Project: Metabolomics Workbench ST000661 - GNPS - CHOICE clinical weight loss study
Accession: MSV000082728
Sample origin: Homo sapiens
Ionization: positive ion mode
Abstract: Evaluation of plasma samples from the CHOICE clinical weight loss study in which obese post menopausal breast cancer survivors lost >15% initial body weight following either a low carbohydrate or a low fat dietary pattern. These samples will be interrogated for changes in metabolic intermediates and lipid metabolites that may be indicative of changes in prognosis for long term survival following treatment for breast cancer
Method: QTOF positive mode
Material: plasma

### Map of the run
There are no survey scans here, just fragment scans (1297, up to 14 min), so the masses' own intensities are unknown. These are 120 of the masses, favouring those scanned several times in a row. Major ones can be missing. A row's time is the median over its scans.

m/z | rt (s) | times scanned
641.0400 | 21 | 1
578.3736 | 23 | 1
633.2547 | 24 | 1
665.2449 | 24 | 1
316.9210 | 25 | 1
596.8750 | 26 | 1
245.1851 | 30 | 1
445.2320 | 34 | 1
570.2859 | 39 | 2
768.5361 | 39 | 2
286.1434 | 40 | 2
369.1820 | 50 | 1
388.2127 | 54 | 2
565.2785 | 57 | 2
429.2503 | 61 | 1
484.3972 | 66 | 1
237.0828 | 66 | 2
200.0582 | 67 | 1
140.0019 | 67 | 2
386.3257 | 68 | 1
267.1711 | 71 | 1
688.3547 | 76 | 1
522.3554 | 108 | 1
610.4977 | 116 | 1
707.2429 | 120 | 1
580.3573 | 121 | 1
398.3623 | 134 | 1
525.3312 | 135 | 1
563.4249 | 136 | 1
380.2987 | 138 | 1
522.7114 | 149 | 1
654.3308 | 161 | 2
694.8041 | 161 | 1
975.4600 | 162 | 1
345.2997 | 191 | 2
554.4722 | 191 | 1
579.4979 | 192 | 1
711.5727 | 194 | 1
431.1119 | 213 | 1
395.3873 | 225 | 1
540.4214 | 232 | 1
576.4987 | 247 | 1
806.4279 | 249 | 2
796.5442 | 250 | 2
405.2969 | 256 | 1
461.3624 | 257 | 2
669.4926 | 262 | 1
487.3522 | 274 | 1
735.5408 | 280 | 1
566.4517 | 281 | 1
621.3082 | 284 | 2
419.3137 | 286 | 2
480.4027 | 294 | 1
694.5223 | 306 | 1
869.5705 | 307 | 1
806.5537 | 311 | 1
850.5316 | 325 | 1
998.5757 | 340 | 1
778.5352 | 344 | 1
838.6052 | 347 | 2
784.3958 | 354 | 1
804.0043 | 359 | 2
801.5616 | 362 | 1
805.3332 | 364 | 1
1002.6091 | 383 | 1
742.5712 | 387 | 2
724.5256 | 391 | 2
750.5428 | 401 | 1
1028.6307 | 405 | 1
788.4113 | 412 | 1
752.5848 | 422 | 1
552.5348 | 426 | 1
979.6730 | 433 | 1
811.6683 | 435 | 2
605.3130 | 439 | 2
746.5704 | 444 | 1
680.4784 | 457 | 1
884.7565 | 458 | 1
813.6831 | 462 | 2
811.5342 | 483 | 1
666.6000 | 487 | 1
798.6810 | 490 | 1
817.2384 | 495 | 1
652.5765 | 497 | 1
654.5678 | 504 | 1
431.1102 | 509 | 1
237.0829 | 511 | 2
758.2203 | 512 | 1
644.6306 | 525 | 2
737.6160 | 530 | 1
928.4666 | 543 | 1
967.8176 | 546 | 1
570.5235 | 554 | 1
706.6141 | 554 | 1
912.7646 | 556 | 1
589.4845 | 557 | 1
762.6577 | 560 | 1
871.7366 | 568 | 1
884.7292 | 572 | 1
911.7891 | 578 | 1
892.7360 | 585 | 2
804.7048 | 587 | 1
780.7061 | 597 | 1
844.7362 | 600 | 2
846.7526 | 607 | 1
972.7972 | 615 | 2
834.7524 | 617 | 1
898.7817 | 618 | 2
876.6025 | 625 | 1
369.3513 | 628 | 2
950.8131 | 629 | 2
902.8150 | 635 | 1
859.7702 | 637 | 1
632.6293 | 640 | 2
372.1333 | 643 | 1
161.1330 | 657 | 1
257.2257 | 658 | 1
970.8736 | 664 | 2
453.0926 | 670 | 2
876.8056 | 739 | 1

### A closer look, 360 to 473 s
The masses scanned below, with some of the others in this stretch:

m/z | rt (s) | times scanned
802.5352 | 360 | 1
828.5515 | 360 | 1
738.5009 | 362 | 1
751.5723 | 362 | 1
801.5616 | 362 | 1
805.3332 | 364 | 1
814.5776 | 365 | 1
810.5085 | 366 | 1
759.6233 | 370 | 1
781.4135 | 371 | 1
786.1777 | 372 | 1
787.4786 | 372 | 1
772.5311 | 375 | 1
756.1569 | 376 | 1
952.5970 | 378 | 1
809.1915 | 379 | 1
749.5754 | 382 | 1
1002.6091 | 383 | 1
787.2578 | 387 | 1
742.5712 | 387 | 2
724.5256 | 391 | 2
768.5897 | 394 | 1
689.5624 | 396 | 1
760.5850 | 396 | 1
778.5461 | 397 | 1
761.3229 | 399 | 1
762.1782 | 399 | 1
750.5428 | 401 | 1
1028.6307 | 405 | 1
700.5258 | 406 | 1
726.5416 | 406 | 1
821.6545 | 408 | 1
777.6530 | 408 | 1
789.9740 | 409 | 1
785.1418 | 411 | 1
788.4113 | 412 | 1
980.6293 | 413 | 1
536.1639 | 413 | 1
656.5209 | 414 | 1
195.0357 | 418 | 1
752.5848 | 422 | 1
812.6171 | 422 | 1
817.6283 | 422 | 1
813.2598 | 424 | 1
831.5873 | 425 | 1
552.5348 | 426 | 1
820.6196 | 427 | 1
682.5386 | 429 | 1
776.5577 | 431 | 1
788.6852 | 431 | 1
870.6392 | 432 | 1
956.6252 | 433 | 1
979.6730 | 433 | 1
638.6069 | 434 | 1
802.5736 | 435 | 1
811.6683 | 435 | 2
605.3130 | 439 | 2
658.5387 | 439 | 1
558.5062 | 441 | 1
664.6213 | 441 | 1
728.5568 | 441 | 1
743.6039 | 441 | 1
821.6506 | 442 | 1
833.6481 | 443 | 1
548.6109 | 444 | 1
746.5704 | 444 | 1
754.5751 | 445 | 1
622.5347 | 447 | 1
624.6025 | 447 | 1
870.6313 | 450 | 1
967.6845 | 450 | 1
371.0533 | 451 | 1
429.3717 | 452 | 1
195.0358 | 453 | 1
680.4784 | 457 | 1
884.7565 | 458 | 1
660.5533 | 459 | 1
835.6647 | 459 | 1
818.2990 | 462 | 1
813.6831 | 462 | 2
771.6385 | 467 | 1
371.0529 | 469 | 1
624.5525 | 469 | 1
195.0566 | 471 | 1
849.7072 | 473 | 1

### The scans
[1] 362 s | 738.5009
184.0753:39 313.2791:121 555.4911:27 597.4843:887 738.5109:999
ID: [M+H]+ of PE 36:5, C41H72NO8P (rule-based lipid annotation). Sum composition; the individual chains are not resolved.
Peak assignments:
738.5109 precursor
313.2791 C22H35N+•

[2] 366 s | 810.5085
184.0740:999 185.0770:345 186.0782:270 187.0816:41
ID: Ion formula probably C45H74NNaO8P+. Estimated probability 0.67. Likely class: Glycerophospholipids.

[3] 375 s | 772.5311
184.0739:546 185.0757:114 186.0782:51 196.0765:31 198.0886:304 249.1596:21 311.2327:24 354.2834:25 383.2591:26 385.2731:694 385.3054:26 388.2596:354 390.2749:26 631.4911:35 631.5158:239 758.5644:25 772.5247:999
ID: Ion formula C45H75NO7P+; adduct and structure open. Estimated probability 0.99. Likely class: Glycerophospholipids.
Peak assignments:
772.5247 precursor
388.2596 C20H39NO4P+
198.0886 C6H17NO4P+
196.0765 C13H10NO+
184.0739 C5H15NO4P+

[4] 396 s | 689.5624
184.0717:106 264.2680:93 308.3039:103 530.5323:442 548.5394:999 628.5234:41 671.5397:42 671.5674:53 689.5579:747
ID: Ion formula C38H78N2O6P+; adduct and structure open. Estimated probability 0.98. Likely class: Organic phosphoric acids and derivatives.
Peak assignments:
689.5579 precursor
548.5394 C36H70NO2+ (loss of C2H8NO4P)
530.5323 C36H68NO+
264.2680 C18H34N+

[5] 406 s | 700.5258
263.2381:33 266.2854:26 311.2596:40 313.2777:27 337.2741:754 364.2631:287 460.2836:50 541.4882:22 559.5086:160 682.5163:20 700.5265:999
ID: Tentatively the lipid PE O-34:3 (C39H74NO7P, [M+H]+). Estimated probability 0.58.
Peak assignments:
700.5265 precursor
559.5086 C37H67O3+ (loss of C2H8NO4P)
460.2836 C23H43NO6P+
337.2741 C21H37O3+
311.2596 C19H35O3+
263.2381 C18H31O+

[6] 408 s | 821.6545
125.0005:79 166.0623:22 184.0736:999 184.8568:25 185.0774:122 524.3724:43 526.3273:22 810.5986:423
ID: Likely the lipid SM 43:5;O2 (C48H89N2O6P, [M+H]+). Estimated probability 0.78.
Peak assignments:
184.0736 C5H15NO4P+
125.0005 C2H6O4P+

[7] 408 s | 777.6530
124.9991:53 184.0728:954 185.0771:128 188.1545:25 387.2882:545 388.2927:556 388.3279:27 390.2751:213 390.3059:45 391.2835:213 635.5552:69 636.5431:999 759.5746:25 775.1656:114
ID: Tentatively the lipid PC O-36:0 (C44H90NO7P, [M+H]+). The selected precursor is its M+1 isotope peak. Estimated probability 0.51.

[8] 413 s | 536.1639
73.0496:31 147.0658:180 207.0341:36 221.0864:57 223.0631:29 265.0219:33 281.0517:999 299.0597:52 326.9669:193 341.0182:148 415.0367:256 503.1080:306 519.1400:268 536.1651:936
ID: Reads as siloxane background ion. Estimated probability 0.95.

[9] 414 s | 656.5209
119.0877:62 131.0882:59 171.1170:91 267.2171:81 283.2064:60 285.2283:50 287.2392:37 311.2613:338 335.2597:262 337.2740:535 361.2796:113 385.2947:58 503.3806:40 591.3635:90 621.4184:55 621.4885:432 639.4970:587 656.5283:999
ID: Ion formula C41H70NO5+; adduct and structure open. Estimated probability 0.95. Likely class: Glycerolipids. A better scan would help confirm this.
Peak assignments:
656.5283 precursor
639.4970 C41H67O5+ (loss of NH3)
621.4885 C41H65O4+ (loss of H2O + NH3)
385.2947 C22H41O5+
337.2740 C21H37O3+
335.2597 C21H35O3+
311.2613 C22H33N+•
287.2392 C20H31O+
283.2064 C20H27O+
171.1170 C13H15+

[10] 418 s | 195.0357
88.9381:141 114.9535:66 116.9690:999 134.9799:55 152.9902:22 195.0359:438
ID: Reads as inorganic or metal-containing ion. Estimated probability 0.80.

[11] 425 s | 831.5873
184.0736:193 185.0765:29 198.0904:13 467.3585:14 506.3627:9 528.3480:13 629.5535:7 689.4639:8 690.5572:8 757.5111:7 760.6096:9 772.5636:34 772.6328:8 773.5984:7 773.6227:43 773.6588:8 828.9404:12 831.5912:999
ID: Likely the lipid PC 36:4;O2 (C44H80NO10P, [M+NH4]+). A better scan would help confirm this. Estimated probability 0.74.
Peak assignments:
831.5912 precursor
772.5636 C43H81O9P+•
528.3480 C28H51NO6P+
506.3627 C26H53NO6P+
198.0904 C6H17NO4P+
184.0736 C5H15NO4P+

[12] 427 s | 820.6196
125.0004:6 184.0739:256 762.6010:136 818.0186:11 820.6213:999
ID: Likely formula C48H86NO7P ([M+H]+, ion C48H87NO7P+). Estimated probability 0.82. Likely class: Glycerophospholipids.
Peak assignments:
820.6213 precursor
184.0739 C5H15NO4P+

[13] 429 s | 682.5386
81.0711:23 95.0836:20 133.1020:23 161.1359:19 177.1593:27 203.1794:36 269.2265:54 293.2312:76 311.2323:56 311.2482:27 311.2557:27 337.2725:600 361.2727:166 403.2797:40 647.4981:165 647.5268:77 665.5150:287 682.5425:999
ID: Ion formula probably C43H72NO5+.
Peak assignments:
682.5425 precursor
665.5150 C43H69O5+ (loss of NH3)
647.5268 C43H69NO3+•
361.2727 C23H37O3+
337.2725 C21H37O3+
293.2312 C15H33O5+
269.2265 C20H29+
203.1794 C15H23+

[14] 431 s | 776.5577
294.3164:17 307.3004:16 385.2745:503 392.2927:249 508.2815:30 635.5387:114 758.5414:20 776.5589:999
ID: Tentatively the lipid PE O-40:7 (C45H78NO7P, [M+H]+). Estimated probability 0.51.
Peak assignments:
776.5589 precursor
508.2815 C27H43NO6P+
392.2927 C20H43NO4P+

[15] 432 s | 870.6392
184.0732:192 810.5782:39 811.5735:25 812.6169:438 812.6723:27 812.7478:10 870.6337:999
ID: Ion formula probably C50H90NNaO7P+. This ion alone may not settle the call.

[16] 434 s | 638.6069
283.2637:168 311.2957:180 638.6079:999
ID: Ion formula C40H80NO4+; adduct and structure open. Estimated probability 0.95.
Peak assignments:
638.6079 precursor
311.2957 C20H39O2+
283.2637 C18H35O2+

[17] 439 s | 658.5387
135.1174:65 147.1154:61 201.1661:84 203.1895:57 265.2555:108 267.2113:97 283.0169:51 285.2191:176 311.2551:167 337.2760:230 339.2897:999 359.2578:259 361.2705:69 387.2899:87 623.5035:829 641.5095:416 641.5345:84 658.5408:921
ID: diacylglycerol; DG 18:1_20:5; C41H68O5; [M+NH4]+. Double-bond positions are not determined.
Peak assignments:
658.5408 precursor
623.5035 C41H67O4+ (loss of H2O + NH3)
387.2899 C25H39O3+
359.2578 C23H35O3+
339.2897 C21H39O3+
337.2760 C21H37O3+
267.2113 C20H27+
135.1174 C10H15+

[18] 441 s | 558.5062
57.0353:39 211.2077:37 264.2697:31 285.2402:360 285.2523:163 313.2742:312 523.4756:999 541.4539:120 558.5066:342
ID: Likely formula C33H64O5 ([M+NH4]+, ion C33H68NO5+). A better scan would help confirm this. Estimated probability 0.71.
Peak assignments:
558.5066 precursor
523.4756 C33H63O4+ (loss of H2O + NH3)
313.2742 C19H37O3+

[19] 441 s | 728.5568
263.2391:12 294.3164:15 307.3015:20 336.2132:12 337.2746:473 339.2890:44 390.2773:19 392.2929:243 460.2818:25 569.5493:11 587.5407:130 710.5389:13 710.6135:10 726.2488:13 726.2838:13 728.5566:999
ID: Tentatively the lipid PE O-36:3 (C41H78NO7P, [M+H]+). Estimated probability 0.52.
Peak assignments:
728.5566 precursor
587.5407 C39H71O3+ (loss of C2H8NO4P)
460.2818 C23H43NO6P+
392.2929 C20H43NO4P+
390.2773 C20H41NO4P+
339.2890 C21H39O3+
337.2746 C21H37O3+
307.3015 C21H39O+

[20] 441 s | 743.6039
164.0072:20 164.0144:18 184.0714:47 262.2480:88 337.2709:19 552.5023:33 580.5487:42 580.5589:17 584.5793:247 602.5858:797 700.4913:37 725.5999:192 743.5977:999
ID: Neutral losses: H2O to 725.5999, C2H8NO4P to 602.5858.

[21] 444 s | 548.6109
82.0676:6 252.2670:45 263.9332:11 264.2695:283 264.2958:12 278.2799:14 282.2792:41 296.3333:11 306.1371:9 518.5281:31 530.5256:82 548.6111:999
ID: Ranked ion formulas (unconfirmed): C38H78N+ 0.29.

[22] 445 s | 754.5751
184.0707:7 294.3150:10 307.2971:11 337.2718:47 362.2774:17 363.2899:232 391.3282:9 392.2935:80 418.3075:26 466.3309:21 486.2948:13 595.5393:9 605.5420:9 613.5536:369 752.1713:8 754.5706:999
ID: C43H80NO7P, [M+H]+: PE O-38:4 or an isomer (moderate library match). Only the total of carbons and double bonds is known. Compound class: ether phosphatidylethanolamine.
Peak assignments:
754.5706 precursor
613.5536 C41H73O3+ (loss of C2H8NO4P)
466.3309 C23H49NO6P+
363.2899 C23H39O3+
294.3150 C20H40N+

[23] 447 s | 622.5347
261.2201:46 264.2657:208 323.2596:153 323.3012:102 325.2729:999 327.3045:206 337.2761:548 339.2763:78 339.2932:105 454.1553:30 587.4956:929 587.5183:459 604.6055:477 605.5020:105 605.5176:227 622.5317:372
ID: Ion formula probably C38H72NO5+.

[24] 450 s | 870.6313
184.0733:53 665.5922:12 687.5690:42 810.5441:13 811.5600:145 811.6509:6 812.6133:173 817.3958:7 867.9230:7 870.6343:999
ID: Likely the lipid PC O-42:6 (C50H90NO7P, [M+Na]+). Estimated probability 0.86.
Peak assignments:
870.6343 precursor
812.6133 C50H85O6P+•
811.5600 C47H81NaO7P+ (loss of C3H9N)

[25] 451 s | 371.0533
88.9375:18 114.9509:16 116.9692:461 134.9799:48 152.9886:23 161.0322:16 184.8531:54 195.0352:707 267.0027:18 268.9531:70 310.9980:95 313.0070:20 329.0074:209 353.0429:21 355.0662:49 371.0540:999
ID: Reads as metal adduct ion. Estimated probability 0.78.

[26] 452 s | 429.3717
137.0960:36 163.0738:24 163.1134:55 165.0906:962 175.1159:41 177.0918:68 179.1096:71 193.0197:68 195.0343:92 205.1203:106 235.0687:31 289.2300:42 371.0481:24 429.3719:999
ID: Likely formula C29H48O2 ([M+H]+, ion C29H49O2+). A better scan would help confirm this. Estimated probability 0.77.
Chance of each structure for C29H48O2 [M+H]+:
Cc1c(C)c2c(c(C)c1O)CCC(C)(C=CCC(C)CCCC(C)CCCC(C)C)O2 (0.20)
C=C(C)C(CCC(C)CCCC(C)C)CCC1(C)CCc2c(C)c(O)c(C)c(C)c2O1 (0.03)
other (0.77)
Peak assignments:
429.3719 precursor
177.0918 C11H13O2+
165.0906 C10H13O2+

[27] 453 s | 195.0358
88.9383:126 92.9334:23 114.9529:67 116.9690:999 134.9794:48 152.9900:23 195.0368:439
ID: Reads as inorganic or metal-containing ion. Estimated probability 0.80.

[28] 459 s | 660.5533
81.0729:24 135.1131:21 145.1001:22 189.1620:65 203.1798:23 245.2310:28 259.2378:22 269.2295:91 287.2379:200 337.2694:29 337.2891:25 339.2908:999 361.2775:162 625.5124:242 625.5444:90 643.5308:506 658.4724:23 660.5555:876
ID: Ion formula C41H74NO5+; adduct and structure open. Estimated probability 1.00. Likely class: Glycerolipids.
Peak assignments:
660.5555 precursor
643.5308 C41H71O5+ (loss of NH3)
361.2775 C26H35N+•
339.2908 C21H39O3+
287.2379 C20H31O+

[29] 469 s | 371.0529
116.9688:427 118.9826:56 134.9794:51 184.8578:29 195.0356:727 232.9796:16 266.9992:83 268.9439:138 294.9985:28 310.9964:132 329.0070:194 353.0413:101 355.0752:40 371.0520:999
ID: Reads as metal adduct ion. Estimated probability 0.78.

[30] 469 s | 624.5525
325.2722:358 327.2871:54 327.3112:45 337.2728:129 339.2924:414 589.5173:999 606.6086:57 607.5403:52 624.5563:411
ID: Ion formula C38H74NO5+; adduct and structure open. Estimated probability 1.00. Likely class: Glycerolipids.
Peak assignments:
624.5563 precursor
589.5173 C38H69O4+ (loss of H2O + NH3)
339.2924 C24H37N+•
337.2728 C21H37O3+

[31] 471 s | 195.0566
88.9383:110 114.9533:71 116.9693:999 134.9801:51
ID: Reads as inorganic or metal-containing ion. Estimated probability 0.80.

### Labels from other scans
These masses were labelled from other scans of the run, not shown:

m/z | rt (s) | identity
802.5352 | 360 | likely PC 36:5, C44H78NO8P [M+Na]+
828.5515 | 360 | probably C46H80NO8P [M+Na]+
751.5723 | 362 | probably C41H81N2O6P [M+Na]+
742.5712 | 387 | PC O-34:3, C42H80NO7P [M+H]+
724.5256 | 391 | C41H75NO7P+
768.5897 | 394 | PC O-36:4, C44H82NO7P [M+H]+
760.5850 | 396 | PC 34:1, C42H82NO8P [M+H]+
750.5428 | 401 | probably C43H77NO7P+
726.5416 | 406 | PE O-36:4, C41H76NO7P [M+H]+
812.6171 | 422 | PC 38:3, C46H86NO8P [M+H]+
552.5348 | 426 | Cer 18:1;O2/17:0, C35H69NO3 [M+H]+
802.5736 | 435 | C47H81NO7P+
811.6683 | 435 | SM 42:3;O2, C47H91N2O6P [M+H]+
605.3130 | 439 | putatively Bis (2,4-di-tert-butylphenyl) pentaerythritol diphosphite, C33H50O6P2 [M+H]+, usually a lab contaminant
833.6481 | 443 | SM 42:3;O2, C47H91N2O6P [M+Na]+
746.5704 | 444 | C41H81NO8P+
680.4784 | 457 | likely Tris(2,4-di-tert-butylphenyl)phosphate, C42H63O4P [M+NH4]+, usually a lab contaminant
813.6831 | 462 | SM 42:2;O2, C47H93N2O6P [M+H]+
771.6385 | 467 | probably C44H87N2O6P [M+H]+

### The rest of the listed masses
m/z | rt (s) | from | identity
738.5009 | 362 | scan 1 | PE 36:5, C41H72NO8P [M+H]+
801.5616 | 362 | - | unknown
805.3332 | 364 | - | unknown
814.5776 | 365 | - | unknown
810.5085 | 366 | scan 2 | tentatively C45H74NNaO8P+
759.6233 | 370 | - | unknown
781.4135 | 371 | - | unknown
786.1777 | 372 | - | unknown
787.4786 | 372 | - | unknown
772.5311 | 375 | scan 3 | C45H75NO7P+
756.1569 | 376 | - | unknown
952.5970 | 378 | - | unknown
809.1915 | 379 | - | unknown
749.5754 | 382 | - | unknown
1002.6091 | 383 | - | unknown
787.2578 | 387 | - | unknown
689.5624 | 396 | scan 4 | C38H78N2O6P+
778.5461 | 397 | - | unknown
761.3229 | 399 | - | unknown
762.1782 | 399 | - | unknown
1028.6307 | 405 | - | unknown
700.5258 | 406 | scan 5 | tentatively PE O-34:3, C39H74NO7P [M+H]+
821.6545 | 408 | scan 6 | likely SM 43:5;O2, C48H89N2O6P [M+H]+
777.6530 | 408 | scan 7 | perhaps an isotope peak of C44H91NO7P+
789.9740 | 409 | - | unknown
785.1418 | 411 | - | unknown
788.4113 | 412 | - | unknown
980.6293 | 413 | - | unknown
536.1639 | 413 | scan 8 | probably a siloxane background ion
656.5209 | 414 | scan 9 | probably C41H70NO5+
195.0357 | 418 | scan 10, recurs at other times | probably an inorganic or metal-containing ion (perhaps background, or a peak's tail)
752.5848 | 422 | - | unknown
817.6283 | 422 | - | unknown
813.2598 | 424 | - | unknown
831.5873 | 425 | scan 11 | likely PC 36:4;O2, C44H80NO10P [M+NH4]+
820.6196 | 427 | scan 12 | probably C48H86NO7P [M+H]+
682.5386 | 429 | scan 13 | tentatively C43H72NO5+
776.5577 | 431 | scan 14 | tentatively PE O-40:7, C45H78NO7P [M+H]+
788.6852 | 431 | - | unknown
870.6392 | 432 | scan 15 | tentatively C50H90NNaO7P+
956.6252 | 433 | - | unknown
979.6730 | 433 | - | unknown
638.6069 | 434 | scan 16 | C40H80NO4+
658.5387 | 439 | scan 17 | DG 18:1_20:5, C41H68O5 [M+NH4]+
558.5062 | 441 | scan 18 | probably C33H64O5 [M+NH4]+
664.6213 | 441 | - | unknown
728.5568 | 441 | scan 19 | tentatively PE O-36:3, C41H78NO7P [M+H]+
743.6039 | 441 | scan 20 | unknown
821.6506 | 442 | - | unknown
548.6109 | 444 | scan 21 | unknown
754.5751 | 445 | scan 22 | tentatively PE O-38:4 or an isomer, C43H80NO7P [M+H]+
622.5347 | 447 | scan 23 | tentatively C38H72NO5+
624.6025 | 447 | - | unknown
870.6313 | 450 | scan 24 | likely PC O-42:6, C50H90NO7P [M+Na]+
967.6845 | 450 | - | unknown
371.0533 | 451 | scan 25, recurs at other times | probably a metal adduct ion (perhaps background, or a peak's tail)
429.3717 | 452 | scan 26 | probably C29H48O2 [M+H]+
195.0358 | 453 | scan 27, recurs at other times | probably an inorganic or metal-containing ion (perhaps background, or a peak's tail)
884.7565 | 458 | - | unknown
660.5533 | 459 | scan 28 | C41H74NO5+
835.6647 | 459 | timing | probably [M+Na]+ of the molecule that gives 813.6831 (SM 42:2;O2)
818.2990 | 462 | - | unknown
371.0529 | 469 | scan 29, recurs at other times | probably a metal adduct ion (perhaps background, or a peak's tail)
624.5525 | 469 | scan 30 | C38H74NO5+
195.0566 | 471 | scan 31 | probably an inorganic or metal-containing ion
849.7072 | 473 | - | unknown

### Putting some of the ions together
- At 462 s, 2 masses probably come from one molecule, SM 42:2;O2 (C47H93N2O6P): 813.6831 [M+H]+ and 835.6647 [M+Na]+.